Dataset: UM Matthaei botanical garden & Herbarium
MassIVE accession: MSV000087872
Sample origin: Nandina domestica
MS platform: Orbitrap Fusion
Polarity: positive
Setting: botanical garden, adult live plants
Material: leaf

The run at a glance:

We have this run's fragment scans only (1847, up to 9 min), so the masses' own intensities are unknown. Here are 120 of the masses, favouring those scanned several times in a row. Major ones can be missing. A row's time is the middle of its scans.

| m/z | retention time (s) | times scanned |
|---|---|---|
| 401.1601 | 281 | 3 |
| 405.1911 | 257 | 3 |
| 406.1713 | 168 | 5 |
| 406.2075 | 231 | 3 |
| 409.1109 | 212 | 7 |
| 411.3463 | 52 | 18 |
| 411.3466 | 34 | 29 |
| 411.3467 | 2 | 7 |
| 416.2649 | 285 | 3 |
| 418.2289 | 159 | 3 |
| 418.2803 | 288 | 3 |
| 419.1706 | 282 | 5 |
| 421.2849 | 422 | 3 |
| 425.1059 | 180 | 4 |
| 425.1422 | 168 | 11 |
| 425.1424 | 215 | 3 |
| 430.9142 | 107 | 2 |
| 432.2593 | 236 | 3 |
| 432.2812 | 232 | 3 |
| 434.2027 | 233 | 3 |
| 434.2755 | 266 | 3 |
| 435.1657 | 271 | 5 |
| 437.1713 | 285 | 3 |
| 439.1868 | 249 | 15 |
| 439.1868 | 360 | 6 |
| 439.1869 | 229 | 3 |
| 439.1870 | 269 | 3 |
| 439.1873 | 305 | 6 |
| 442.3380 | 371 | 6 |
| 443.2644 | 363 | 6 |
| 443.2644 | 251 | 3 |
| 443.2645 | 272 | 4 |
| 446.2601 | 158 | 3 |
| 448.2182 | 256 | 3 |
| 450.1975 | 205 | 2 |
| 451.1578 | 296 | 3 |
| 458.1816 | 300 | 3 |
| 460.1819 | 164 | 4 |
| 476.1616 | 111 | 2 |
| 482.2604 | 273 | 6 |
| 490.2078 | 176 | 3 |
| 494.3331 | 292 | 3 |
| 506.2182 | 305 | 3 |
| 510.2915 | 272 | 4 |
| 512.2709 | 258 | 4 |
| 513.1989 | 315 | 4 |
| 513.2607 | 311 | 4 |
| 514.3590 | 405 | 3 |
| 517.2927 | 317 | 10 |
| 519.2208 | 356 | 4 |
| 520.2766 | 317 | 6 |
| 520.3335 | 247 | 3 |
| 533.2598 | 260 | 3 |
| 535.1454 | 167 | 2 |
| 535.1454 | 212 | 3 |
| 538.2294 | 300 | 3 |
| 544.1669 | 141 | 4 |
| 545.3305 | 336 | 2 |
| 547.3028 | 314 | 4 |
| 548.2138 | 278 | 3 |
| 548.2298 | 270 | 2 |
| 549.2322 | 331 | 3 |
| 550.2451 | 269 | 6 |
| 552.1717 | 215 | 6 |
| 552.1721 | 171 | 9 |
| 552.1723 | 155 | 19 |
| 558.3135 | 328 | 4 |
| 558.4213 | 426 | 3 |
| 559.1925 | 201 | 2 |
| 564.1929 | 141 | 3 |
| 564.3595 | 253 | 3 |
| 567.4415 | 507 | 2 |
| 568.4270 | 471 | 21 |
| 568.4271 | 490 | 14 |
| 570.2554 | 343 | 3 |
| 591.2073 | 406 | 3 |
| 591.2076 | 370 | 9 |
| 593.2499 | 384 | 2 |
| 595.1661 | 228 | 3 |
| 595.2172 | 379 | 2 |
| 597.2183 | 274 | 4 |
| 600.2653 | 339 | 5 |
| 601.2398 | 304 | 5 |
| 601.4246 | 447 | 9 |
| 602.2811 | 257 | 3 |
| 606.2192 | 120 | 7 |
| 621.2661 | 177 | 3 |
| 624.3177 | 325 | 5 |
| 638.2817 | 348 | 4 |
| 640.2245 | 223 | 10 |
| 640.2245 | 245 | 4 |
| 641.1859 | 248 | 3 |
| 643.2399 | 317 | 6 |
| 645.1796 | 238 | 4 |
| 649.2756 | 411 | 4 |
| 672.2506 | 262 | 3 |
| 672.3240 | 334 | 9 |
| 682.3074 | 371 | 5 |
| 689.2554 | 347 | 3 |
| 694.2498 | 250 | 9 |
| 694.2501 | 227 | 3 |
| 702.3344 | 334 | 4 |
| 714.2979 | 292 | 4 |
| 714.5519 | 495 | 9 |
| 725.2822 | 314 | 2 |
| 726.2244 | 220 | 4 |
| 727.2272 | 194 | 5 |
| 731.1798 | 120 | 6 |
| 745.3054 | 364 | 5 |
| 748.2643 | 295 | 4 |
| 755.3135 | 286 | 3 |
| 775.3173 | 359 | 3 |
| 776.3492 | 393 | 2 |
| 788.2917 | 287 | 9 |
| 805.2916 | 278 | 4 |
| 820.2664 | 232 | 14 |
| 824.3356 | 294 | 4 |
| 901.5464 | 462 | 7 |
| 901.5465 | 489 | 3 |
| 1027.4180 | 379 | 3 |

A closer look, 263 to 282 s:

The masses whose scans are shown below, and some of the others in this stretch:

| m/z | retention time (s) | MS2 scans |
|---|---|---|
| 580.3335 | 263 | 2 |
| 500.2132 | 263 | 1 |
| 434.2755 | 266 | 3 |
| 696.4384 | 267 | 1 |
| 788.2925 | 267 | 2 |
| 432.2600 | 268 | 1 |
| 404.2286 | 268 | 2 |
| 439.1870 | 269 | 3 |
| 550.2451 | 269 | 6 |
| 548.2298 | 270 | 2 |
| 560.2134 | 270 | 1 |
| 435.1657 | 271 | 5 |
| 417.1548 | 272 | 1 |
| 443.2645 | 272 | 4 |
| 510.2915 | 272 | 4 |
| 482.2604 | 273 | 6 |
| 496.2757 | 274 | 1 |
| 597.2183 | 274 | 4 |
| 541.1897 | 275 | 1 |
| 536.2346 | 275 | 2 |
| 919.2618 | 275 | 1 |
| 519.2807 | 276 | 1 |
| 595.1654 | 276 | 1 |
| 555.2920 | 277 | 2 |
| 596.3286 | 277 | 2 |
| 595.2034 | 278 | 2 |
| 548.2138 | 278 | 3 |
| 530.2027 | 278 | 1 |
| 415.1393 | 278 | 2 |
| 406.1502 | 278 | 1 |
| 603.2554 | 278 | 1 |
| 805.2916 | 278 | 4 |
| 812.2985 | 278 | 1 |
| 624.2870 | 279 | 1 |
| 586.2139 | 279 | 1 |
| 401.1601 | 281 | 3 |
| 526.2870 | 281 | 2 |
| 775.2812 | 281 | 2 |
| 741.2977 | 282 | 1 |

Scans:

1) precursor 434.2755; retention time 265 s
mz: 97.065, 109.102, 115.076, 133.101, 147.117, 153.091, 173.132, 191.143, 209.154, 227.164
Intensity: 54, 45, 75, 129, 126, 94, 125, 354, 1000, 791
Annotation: Likely formula C21H36O8 ([M+NH4]+, ion C21H40NO8+).
Peaks:
97.065 = C6H9O+
109.102 = C8H13+
115.076 = C6H11O2+
133.101 = C10H13+
147.117 = C11H15+
153.091 = C9H13O2+
173.132 = C13H17+
191.143 = C13H19O+
209.154 = C13H21O2+
227.164 = C13H23O3+

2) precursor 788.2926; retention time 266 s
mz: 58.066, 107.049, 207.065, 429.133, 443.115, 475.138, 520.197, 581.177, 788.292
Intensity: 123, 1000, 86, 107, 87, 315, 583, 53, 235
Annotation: Small ions: 107.049 C7H7O+, 58.066 C3H8N+.

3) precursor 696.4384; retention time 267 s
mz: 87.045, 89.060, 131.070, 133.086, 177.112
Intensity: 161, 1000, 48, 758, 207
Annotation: [M+NH4]+ of C30H62O16, probably HO-PEG15-OH, OCCOCCOCCOCCOCCOCCOCCOCCOCCOCCOCCOCCOCCOCCOCCO. Class: Organooxygen compounds.
Ranked candidates for C30H62O16 [M+NH4]+:
HO-PEG15-OH, OCCOCCOCCOCCOCCOCCOCCOCCOCCOCCOCCOCCOCCOCCOCCO: 0.89
none of these: 0.11
Peaks:
87.045 = C4H7O2+
89.060 = C4H9O2+ (piece *CCOCCO)
131.070 = C6H11O3+
133.086 = C6H13O3+ (piece *CCOCCOCCO)
177.112 = C8H17O4+ (piece *CCOCCOCCOCCO)

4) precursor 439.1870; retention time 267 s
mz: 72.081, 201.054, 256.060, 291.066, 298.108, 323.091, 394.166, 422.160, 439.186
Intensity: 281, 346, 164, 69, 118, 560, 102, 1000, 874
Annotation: Likely formula C24H26N2O6 ([M+H]+, ion C24H27N2O6+).
Peaks:
72.081 = C4H10N+
201.054 = C12H9O3+
256.060 = C14H10NO4+
291.066 = C18H11O4+
298.108 = C17H16NO4+
323.091 = C19H15O5+
394.166 = C23H24NO5+ (CH3NO lost)
422.160 = C24H24NO6+ (NH3 lost)
439.186 = precursor

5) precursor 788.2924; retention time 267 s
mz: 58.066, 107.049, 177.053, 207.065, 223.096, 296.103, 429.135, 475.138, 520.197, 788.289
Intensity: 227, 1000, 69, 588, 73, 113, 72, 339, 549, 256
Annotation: Small ions: 107.049 C7H7O+, 58.066 C3H8N+.

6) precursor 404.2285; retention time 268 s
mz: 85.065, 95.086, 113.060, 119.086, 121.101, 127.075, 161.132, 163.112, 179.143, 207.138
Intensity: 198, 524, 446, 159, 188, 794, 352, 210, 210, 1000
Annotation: Likely formula C19H30O8 ([M+NH4]+, ion C19H34NO8+).
Peaks:
85.065 = C5H9O+
95.086 = C7H11+
113.060 = C6H9O2+
119.086 = C9H11+
121.101 = C9H13+
127.075 = C7H11O2+
161.132 = C12H17+
163.112 = C11H15O+
179.143 = C12H19O+
207.138 = C13H19O2+

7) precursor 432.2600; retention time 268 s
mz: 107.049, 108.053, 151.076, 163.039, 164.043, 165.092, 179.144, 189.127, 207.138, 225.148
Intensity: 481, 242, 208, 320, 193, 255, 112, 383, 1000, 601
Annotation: Ion formula probably C21H38NO8+. A better scan would help confirm this.
Peaks:
107.049 = C7H7O+
151.076 = C9H11O2+
163.039 = C9H7O3+
165.092 = C10H13O2+
179.144 = C12H19O+
189.127 = C13H17O+
207.138 = C13H19O2+
225.148 = C13H21O3+

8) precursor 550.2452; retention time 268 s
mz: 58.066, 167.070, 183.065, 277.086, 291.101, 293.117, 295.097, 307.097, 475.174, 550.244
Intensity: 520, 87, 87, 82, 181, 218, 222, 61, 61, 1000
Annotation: Ion formula C31H36NO8+; adduct and structure open. Class: Isoflavonoids.
Peaks:
58.066 = C3H8N+
167.070 = C9H11O3+
183.065 = C9H11O4+
277.086 = C18H13O3+
291.101 = C19H15O3+
293.117 = C19H17O3+
295.097 = C18H15O4+
307.097 = C19H15O4+
475.174 = C28H27O7+ (C3H9NO lost)
550.244 = precursor

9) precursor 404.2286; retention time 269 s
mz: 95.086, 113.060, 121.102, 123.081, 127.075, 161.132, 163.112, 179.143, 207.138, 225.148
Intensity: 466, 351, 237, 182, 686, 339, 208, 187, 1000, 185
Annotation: Likely formula C19H30O8 ([M+NH4]+, ion C19H34NO8+).
Peaks:
95.086 = C7H11+
113.060 = C6H9O2+
121.102 = C9H13+
123.081 = C8H11O+
127.075 = C7H11O2+
161.132 = C12H17+
163.112 = C11H15O+
179.143 = C12H19O+
207.138 = C13H19O2+
225.148 = C13H21O3+

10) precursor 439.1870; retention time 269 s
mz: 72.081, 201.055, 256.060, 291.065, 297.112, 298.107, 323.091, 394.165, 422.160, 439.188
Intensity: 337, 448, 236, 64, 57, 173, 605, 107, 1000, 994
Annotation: Likely formula C24H26N2O6 ([M+H]+, ion C24H27N2O6+).
Peaks:
72.081 = C4H10N+
201.055 = C12H9O3+
256.060 = C14H10NO4+
291.065 = C18H11O4+
297.112 = C18H17O4+
298.107 = C17H16NO4+
323.091 = C19H15O5+
394.165 = C23H24NO5+ (CH3NO lost)
422.160 = C24H24NO6+ (NH3 lost)
439.188 = precursor

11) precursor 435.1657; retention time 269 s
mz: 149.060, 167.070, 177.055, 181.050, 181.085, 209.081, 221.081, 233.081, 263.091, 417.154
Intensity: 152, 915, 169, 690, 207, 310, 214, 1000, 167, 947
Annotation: [M+H]+ of C22H26O9; a weak lead is Ciwujiatone, COc1cc(C(=O)C2COC(c3cc(OC)c(O)c(OC)c3)C2CO)cc(OC)c1O or something close to it. Class: Furanoid lignans.
Ranked candidates for C22H26O9 [M+H]+:
Ciwujiatone, COc1cc(C(=O)C2COC(c3cc(OC)c(O)c(OC)c3)C2CO)cc(OC)c1O: 0.43
COc1cc(C2OCC3C2COC3(O)c2cc(OC)c(O)c(OC)c2)cc(OC)c1O (in silico): 0.03
none of these: 0.54
Peaks:
149.060 = C9H9O2+
167.070 = C9H11O3+
177.055 = C10H9O3+
181.050 = C9H9O4+
181.085 = C10H13O3+
209.081 = C11H13O4+
221.081 = C12H13O4+
233.081 = C13H13O4+
263.091 = C14H15O5+
417.154 = C22H25O8+ (H2O lost)

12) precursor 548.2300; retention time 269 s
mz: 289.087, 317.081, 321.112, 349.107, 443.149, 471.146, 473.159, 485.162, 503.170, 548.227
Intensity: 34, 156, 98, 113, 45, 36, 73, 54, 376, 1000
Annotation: Formula candidates: C31H34NO8+ 0.21.

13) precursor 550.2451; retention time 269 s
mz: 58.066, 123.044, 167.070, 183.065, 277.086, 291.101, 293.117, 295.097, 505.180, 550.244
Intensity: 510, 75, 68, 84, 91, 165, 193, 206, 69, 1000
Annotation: Ion formula C31H36NO8+; adduct and structure open. Class: Isoflavonoids.
Peaks:
58.066 = C3H8N+
123.044 = C7H7O2+
167.070 = C9H11O3+
183.065 = C9H11O4+
277.086 = C18H13O3+
291.101 = C19H15O3+
293.117 = C19H17O3+
295.097 = C18H15O4+
550.244 = precursor

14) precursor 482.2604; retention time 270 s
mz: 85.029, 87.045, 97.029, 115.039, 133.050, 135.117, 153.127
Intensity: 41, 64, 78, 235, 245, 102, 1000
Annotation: Level 3: related to the [M+NH4]+ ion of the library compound, CC(O)C=CC1C(C)CC(OC2OC(COC3OCC(O)(CO)C3O)C(O)C(O)C2O)CC1(C)C, with -C3H6 (-42.0470 Da). That gives C21H36O11 ([M+NH4]+). Treat the relationship as a lead only.
Peaks:
85.029 = C4H5O2+
87.045 = C4H7O2+
97.029 = C5H5O2+
115.039 = C5H7O3+
133.050 = C5H9O4+
135.117 = C10H15+
153.127 = C10H17O+

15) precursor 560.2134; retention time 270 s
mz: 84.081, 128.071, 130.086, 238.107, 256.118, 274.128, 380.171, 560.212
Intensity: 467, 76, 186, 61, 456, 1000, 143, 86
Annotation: Ion formula probably C26H35NNaO11+. A better scan would help confirm this.
Peaks:
84.081 = C5H10N+
128.071 = C6H10NO2+
130.086 = C6H12NO2+
238.107 = C12H16NO4+
256.118 = C12H18NO5+
274.128 = C12H20NO6+
380.171 = C19H26NO7+
560.212 = precursor

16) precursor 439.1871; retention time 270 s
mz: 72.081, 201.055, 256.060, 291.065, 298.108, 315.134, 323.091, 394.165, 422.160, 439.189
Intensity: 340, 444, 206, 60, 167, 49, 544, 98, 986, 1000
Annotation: Likely formula C24H26N2O6 ([M+H]+, ion C24H27N2O6+).
Peaks:
72.081 = C4H10N+
201.055 = C12H9O3+
256.060 = C14H10NO4+
291.065 = C18H11O4+
298.108 = C17H16NO4+
315.134 = C17H19N2O4+
323.091 = C19H15O5+
394.165 = C23H24NO5+ (CH3NO lost)
422.160 = C24H24NO6+ (NH3 lost)
439.189 = precursor

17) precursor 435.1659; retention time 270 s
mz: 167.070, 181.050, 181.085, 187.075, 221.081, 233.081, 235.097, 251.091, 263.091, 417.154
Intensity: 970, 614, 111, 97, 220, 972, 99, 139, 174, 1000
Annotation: [M+H]+ of C22H26O9; a weak lead is Ciwujiatone, COc1cc(C(=O)C2COC(c3cc(OC)c(O)c(OC)c3)C2CO)cc(OC)c1O or something close to it. Class: Furanoid lignans.
Ranked candidates for C22H26O9 [M+H]+:
Ciwujiatone, COc1cc(C(=O)C2COC(c3cc(OC)c(O)c(OC)c3)C2CO)cc(OC)c1O: 0.44
COc1cc(C2OCC3C2COC3(O)c2cc(OC)c(O)c(OC)c2)cc(OC)c1O (in silico): 0.03
none of these: 0.53
Peaks:
167.070 = C9H11O3+
181.050 = C9H9O4+
181.085 = C10H13O3+
187.075 = C12H11O2+
221.081 = C12H13O4+
233.081 = C13H13O4+
235.097 = C13H15O4+
251.091 = C13H15O5+
263.091 = C14H15O5+
417.154 = C22H25O8+ (H2O lost)

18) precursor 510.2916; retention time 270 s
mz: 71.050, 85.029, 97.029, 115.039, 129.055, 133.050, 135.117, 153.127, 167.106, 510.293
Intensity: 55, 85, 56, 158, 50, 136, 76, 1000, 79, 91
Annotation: Ion formula probably C23H44NO11+.
Peaks:
71.050 = C4H7O+
85.029 = C4H5O2+
97.029 = C5H5O2+
115.039 = C5H7O3+
129.055 = C6H9O3+
133.050 = C5H9O4+
135.117 = C10H15+
153.127 = C10H17O+
167.106 = C10H15O2+
510.293 = precursor

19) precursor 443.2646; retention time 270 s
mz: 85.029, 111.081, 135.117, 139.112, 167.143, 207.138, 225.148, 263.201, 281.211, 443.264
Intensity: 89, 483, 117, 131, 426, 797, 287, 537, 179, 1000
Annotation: Ion formula probably C23H39O8+.
Peaks:
85.029 = C4H5O2+
111.081 = C7H11O+
135.117 = C10H15+
139.112 = C9H15O+
167.143 = C11H19O+
207.138 = C13H19O2+
225.148 = C13H21O3+
263.201 = C17H27O2+
281.211 = C17H29O3+
443.264 = precursor

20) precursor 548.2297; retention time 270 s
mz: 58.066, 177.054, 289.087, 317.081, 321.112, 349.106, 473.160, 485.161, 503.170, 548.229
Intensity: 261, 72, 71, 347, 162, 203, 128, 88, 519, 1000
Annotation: Losses from the precursor: C2H7N to 503.170. Small ions: 58.066 C3H8N+.

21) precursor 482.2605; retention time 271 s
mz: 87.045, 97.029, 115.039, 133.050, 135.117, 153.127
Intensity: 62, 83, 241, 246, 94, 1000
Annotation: Likely formula C21H36O11 ([M+NH4]+, ion C21H40NO11+).
Ranked candidates for C21H36O11 [M+NH4]+:
C=CC1(C)CCC(C(C)(C)OC2OC(COC3OCC(O)(CO)C3O)C(O)C(O)C2O)O1: 0.13
CC1(C)C2CCC(O)(COC3OC(COC4OCC(O)(CO)C4O)C(O)C(O)C3O)C1C2: 0.04
CC1(C)OC2(C)CCC1CC2OC1OC(COC2OCC(O)(CO)C2O)C(O)C(O)C1O: 0.04
Linalool oxide D 3-[apiosyl-(1->6)-glucoside], C=CC1(C)CCC(OC2OC(COC3OCC(O)(CO)C3O)C(O)C(O)C2O)C(C)(C)O1: 0.04
none of these: 0.75
Peaks:
87.045 = C4H7O2+
97.029 = C5H5O2+
115.039 = C5H7O3+
133.050 = C5H9O4+
135.117 = C10H15+
153.127 = C10H17O+

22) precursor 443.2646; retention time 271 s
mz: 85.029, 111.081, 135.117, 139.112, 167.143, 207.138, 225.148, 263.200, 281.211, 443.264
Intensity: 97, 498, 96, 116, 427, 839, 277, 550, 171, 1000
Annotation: Ion formula probably C23H39O8+.
Peaks:
85.029 = C4H5O2+
111.081 = C7H11O+
135.117 = C10H15+
139.112 = C9H15O+
167.143 = C11H19O+
207.138 = C13H19O2+
225.148 = C13H21O3+
263.200 = C17H27O2+
281.211 = C17H29O3+
443.264 = precursor

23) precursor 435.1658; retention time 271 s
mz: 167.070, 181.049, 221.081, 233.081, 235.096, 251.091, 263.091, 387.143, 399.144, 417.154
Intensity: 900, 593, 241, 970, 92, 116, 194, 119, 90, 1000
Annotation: [M+H]+ of C22H26O9; a weak lead is Ciwujiatone, COc1cc(C(=O)C2COC(c3cc(OC)c(O)c(OC)c3)C2CO)cc(OC)c1O or something close to it. Class: Furanoid lignans.
Ranked candidates for C22H26O9 [M+H]+:
Ciwujiatone, COc1cc(C(=O)C2COC(c3cc(OC)c(O)c(OC)c3)C2CO)cc(OC)c1O: 0.44
COc1cc(C2OCC3C2COC3(O)c2cc(OC)c(O)c(OC)c2)cc(OC)c1O (in silico): 0.03
none of these: 0.53
Peaks:
167.070 = C9H11O3+
181.049 = C9H9O4+
221.081 = C12H13O4+
233.081 = C13H13O4+
235.096 = C13H15O4+
251.091 = C13H15O5+
263.091 = C14H15O5+
387.143 = C21H23O7+ (CH4O2 lost)
399.144 = C22H23O7+ (2 H2O lost)
417.154 = C22H25O8+ (H2O lost)

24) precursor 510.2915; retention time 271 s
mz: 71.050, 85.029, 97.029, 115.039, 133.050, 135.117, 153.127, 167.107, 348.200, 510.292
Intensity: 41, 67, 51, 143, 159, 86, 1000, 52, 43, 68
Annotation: Ion formula probably C23H44NO11+.
Peaks:
71.050 = C4H7O+
85.029 = C4H5O2+
97.029 = C5H5O2+
115.039 = C5H7O3+
133.050 = C5H9O4+
135.117 = C10H15+
153.127 = C10H17O+
167.107 = C10H15O2+
510.292 = precursor

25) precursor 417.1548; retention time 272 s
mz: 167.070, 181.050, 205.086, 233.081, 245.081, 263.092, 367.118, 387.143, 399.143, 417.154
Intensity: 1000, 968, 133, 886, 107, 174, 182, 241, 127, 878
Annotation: Ion formula C22H25O8+; adduct and structure open.
Peaks:
167.070 = C9H11O3+
181.050 = C9H9O4+
205.086 = C12H13O3+
233.081 = C13H13O4+
245.081 = C14H13O4+
263.092 = C14H15O5+
367.118 = C21H19O6+
387.143 = C21H23O7+ (CH2O lost)
399.143 = C22H23O7+ (H2O lost)
417.154 = precursor

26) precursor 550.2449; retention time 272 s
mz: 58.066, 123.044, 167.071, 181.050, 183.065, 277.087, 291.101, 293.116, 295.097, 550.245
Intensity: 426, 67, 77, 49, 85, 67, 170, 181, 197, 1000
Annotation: Ion formula C31H36NO8+; adduct and structure open. Class: Isoflavonoids.
Peaks:
58.066 = C3H8N+
123.044 = C7H7O2+
167.071 = C9H11O3+
181.050 = C9H9O4+
183.065 = C9H11O4+
277.087 = C18H13O3+
291.101 = C19H15O3+
295.097 = C18H15O4+
550.245 = precursor

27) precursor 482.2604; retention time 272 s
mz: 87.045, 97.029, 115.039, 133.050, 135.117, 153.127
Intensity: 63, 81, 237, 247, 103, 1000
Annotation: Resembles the [M+NH4]+ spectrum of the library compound (CC(O)C=CC1C(C)CC(OC2OC(COC3OCC(O)(CO)C3O)C(O)C(O)C2O)CC1(C)C, m/z 524.3065); the precursor differs by -C3H6. That gives C21H36O11 ([M+NH4]+). Treat the relationship as a lead only.
Peaks:
87.045 = C4H7O2+
97.029 = C5H5O2+
115.039 = C5H7O3+
133.050 = C5H9O4+
135.117 = C10H15+
153.127 = C10H17O+

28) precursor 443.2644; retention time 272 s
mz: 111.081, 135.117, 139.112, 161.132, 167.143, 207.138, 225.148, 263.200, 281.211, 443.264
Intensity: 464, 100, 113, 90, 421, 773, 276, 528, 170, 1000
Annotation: Ion formula probably C23H39O8+.
Peaks:
111.081 = C7H11O+
135.117 = C10H15+
139.112 = C9H15O+
161.132 = C12H17+
167.143 = C11H19O+
207.138 = C13H19O2+
225.148 = C13H21O3+
263.200 = C17H27O2+
281.211 = C17H29O3+
443.264 = precursor

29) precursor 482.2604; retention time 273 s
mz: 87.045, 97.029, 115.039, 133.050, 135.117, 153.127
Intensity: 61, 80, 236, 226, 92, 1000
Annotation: Likely formula C21H36O11 ([M+NH4]+, ion C21H40NO11+).
Ranked candidates for C21H36O11 [M+NH4]+:
C=CC1(C)CCC(C(C)(C)OC2OC(COC3OCC(O)(CO)C3O)C(O)C(O)C2O)O1: 0.13
CC1(C)C2CCC(O)(COC3OC(COC4OCC(O)(CO)C4O)C(O)C(O)C3O)C1C2: 0.04
CC1(C)OC2(C)CCC1CC2OC1OC(COC2OCC(O)(CO)C2O)C(O)C(O)C1O: 0.04
Linalool oxide D 3-[apiosyl-(1->6)-glucoside], C=CC1(C)CCC(OC2OC(COC3OCC(O)(CO)C3O)C(O)C(O)C2O)C(C)(C)O1: 0.04
none of these: 0.75
Peaks:
87.045 = C4H7O2+
97.029 = C5H5O2+
115.039 = C5H7O3+
133.050 = C5H9O4+
135.117 = C10H15+
153.127 = C10H17O+

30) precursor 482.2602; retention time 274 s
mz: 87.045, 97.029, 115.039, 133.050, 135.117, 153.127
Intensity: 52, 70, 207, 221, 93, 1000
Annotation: Likely formula C21H36O11 ([M+NH4]+, ion C21H40NO11+).
Ranked candidates for C21H36O11 [M+NH4]+:
C=CC1(C)CCC(C(C)(C)OC2OC(COC3OCC(O)(CO)C3O)C(O)C(O)C2O)O1: 0.13
CC1(C)C2CCC(O)(COC3OC(COC4OCC(O)(CO)C4O)C(O)C(O)C3O)C1C2: 0.04
CC1(C)OC2(C)CCC1CC2OC1OC(COC2OCC(O)(CO)C2O)C(O)C(O)C1O: 0.04
Linalool oxide D 3-[apiosyl-(1->6)-glucoside], C=CC1(C)CCC(OC2OC(COC3OCC(O)(CO)C3O)C(O)C(O)C2O)C(C)(C)O1: 0.04
none of these: 0.75
Peaks:
87.045 = C4H7O2+
97.029 = C5H5O2+
115.039 = C5H7O3+
133.050 = C5H9O4+
135.117 = C10H15+
153.127 = C10H17O+

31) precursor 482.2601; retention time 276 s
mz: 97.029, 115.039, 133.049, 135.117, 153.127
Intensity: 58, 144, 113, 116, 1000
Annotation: Likely formula C21H36O11 ([M+NH4]+, ion C21H40NO11+).
Ranked candidates for C21H36O11 [M+NH4]+:
C=CC1(C)CCC(C(C)(C)OC2OC(COC3OCC(O)(CO)C3O)C(O)C(O)C2O)O1: 0.13
CC1(C)C2CCC(O)(COC3OC(COC4OCC(O)(CO)C4O)C(O)C(O)C3O)C1C2: 0.04
CC1(C)OC2(C)CCC1CC2OC1OC(COC2OCC(O)(CO)C2O)C(O)C(O)C1O: 0.04
Linalool oxide D 3-[apiosyl-(1->6)-glucoside], C=CC1(C)CCC(OC2OC(COC3OCC(O)(CO)C3O)C(O)C(O)C2O)C(C)(C)O1: 0.04
none of these: 0.75
Peaks:
97.029 = C5H5O2+
115.039 = C5H7O3+
133.049 = C5H9O4+
135.117 = C10H15+
153.127 = C10H17O+

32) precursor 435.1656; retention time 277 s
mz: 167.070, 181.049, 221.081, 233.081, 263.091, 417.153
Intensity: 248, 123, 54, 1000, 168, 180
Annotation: [M+H]+ of C22H26O9; a weak lead is Ciwujiatone, COc1cc(C(=O)C2COC(c3cc(OC)c(O)c(OC)c3)C2CO)cc(OC)c1O or something close to it. Class: Furanoid lignans.
Ranked candidates for C22H26O9 [M+H]+:
Ciwujiatone, COc1cc(C(=O)C2COC(c3cc(OC)c(O)c(OC)c3)C2CO)cc(OC)c1O: 0.43
COc1cc(C2OCC3C2COC3(O)c2cc(OC)c(O)c(OC)c2)cc(OC)c1O (in silico): 0.03
none of these: 0.54
Peaks:
167.070 = C9H11O3+
181.049 = C9H9O4+
221.081 = C12H13O4+
233.081 = C13H13O4+
263.091 = C14H15O5+
417.153 = C22H25O8+ (H2O lost)

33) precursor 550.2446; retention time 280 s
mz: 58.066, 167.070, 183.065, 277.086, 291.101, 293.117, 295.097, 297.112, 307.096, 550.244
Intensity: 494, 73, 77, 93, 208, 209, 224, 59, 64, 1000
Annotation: Ion formula C31H36NO8+; adduct and structure open. Class: Isoflavonoids.
Peaks:
58.066 = C3H8N+
167.070 = C9H11O3+
183.065 = C9H11O4+
277.086 = C18H13O3+
291.101 = C19H15O3+
293.117 = C19H17O3+
295.097 = C18H15O4+
297.112 = C18H17O4+
307.096 = C19H15O4+
550.244 = precursor

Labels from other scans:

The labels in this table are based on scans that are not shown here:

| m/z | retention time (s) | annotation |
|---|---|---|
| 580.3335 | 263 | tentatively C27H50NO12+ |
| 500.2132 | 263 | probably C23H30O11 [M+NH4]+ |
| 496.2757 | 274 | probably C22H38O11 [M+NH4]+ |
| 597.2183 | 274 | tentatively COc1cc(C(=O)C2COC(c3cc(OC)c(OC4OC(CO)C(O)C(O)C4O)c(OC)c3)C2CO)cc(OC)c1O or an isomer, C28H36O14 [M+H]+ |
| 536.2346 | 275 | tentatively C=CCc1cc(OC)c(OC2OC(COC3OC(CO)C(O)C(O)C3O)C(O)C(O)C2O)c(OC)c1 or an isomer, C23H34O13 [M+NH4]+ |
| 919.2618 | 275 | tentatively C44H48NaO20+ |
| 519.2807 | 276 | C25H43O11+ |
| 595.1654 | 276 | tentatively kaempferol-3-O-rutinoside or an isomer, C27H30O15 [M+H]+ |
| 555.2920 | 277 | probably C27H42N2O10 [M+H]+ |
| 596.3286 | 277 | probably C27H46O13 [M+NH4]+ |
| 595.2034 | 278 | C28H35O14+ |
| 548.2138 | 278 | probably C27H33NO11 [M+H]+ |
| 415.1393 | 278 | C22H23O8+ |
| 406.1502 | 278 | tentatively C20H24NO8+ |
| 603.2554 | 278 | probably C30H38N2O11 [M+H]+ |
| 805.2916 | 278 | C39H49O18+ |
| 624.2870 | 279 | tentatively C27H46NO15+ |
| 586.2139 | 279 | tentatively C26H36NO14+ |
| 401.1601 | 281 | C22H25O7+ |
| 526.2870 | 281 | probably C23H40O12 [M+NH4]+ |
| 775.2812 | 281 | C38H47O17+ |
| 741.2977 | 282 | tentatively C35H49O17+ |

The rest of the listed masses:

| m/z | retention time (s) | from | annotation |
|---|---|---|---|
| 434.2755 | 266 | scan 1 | probably C21H36O8 [M+NH4]+ |
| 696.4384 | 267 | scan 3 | likely HO-PEG15-OH, C30H62O16 [M+NH4]+, usually a lab contaminant |
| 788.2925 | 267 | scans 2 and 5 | unknown |
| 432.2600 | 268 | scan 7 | tentatively C21H38NO8+ |
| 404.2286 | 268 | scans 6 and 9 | probably C19H30O8 [M+NH4]+ |
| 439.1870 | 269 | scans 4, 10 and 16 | probably C24H26N2O6 [M+H]+ |
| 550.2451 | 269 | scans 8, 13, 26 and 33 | C31H36NO8+ |
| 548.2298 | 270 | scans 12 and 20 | unknown |
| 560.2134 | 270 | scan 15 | tentatively C26H35NNaO11+ |
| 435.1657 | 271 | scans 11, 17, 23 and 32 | tentatively Ciwujiatone or an isomer, C22H26O9 [M+H]+ |
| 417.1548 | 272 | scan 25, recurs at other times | C22H25O8+ (perhaps background, or a peak's tail) |
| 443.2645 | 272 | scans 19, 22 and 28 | tentatively C23H39O8+ |
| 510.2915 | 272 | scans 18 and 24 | tentatively C23H44NO11+ |
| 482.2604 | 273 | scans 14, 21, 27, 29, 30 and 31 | probably C21H36O11 [M+NH4]+ |
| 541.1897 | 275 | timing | probably [M+Na]+ of the molecule that gives 536.2346 (C23H34O13) |
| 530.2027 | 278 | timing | probably [M+H-H2O]+ of the molecule that gives 548.2138 (C27H33NO11) |
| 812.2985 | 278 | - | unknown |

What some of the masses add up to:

- At 275 s, 2 masses probably come from one molecule, tentatively C=CCc1cc(OC)c(OC2OC(COC3OC(CO)C(O)C(O)C3O)C(O)C(O)C2O)c(OC)c1 or an isomer (C23H34O13): 536.2346 [M+NH4]+ and 541.1897 [M+Na]+.
- At 278 s, 2 masses probably come from one molecule, C27H33NO11: 548.2138 [M+H]+ and 530.2027 [M+H-H2O]+.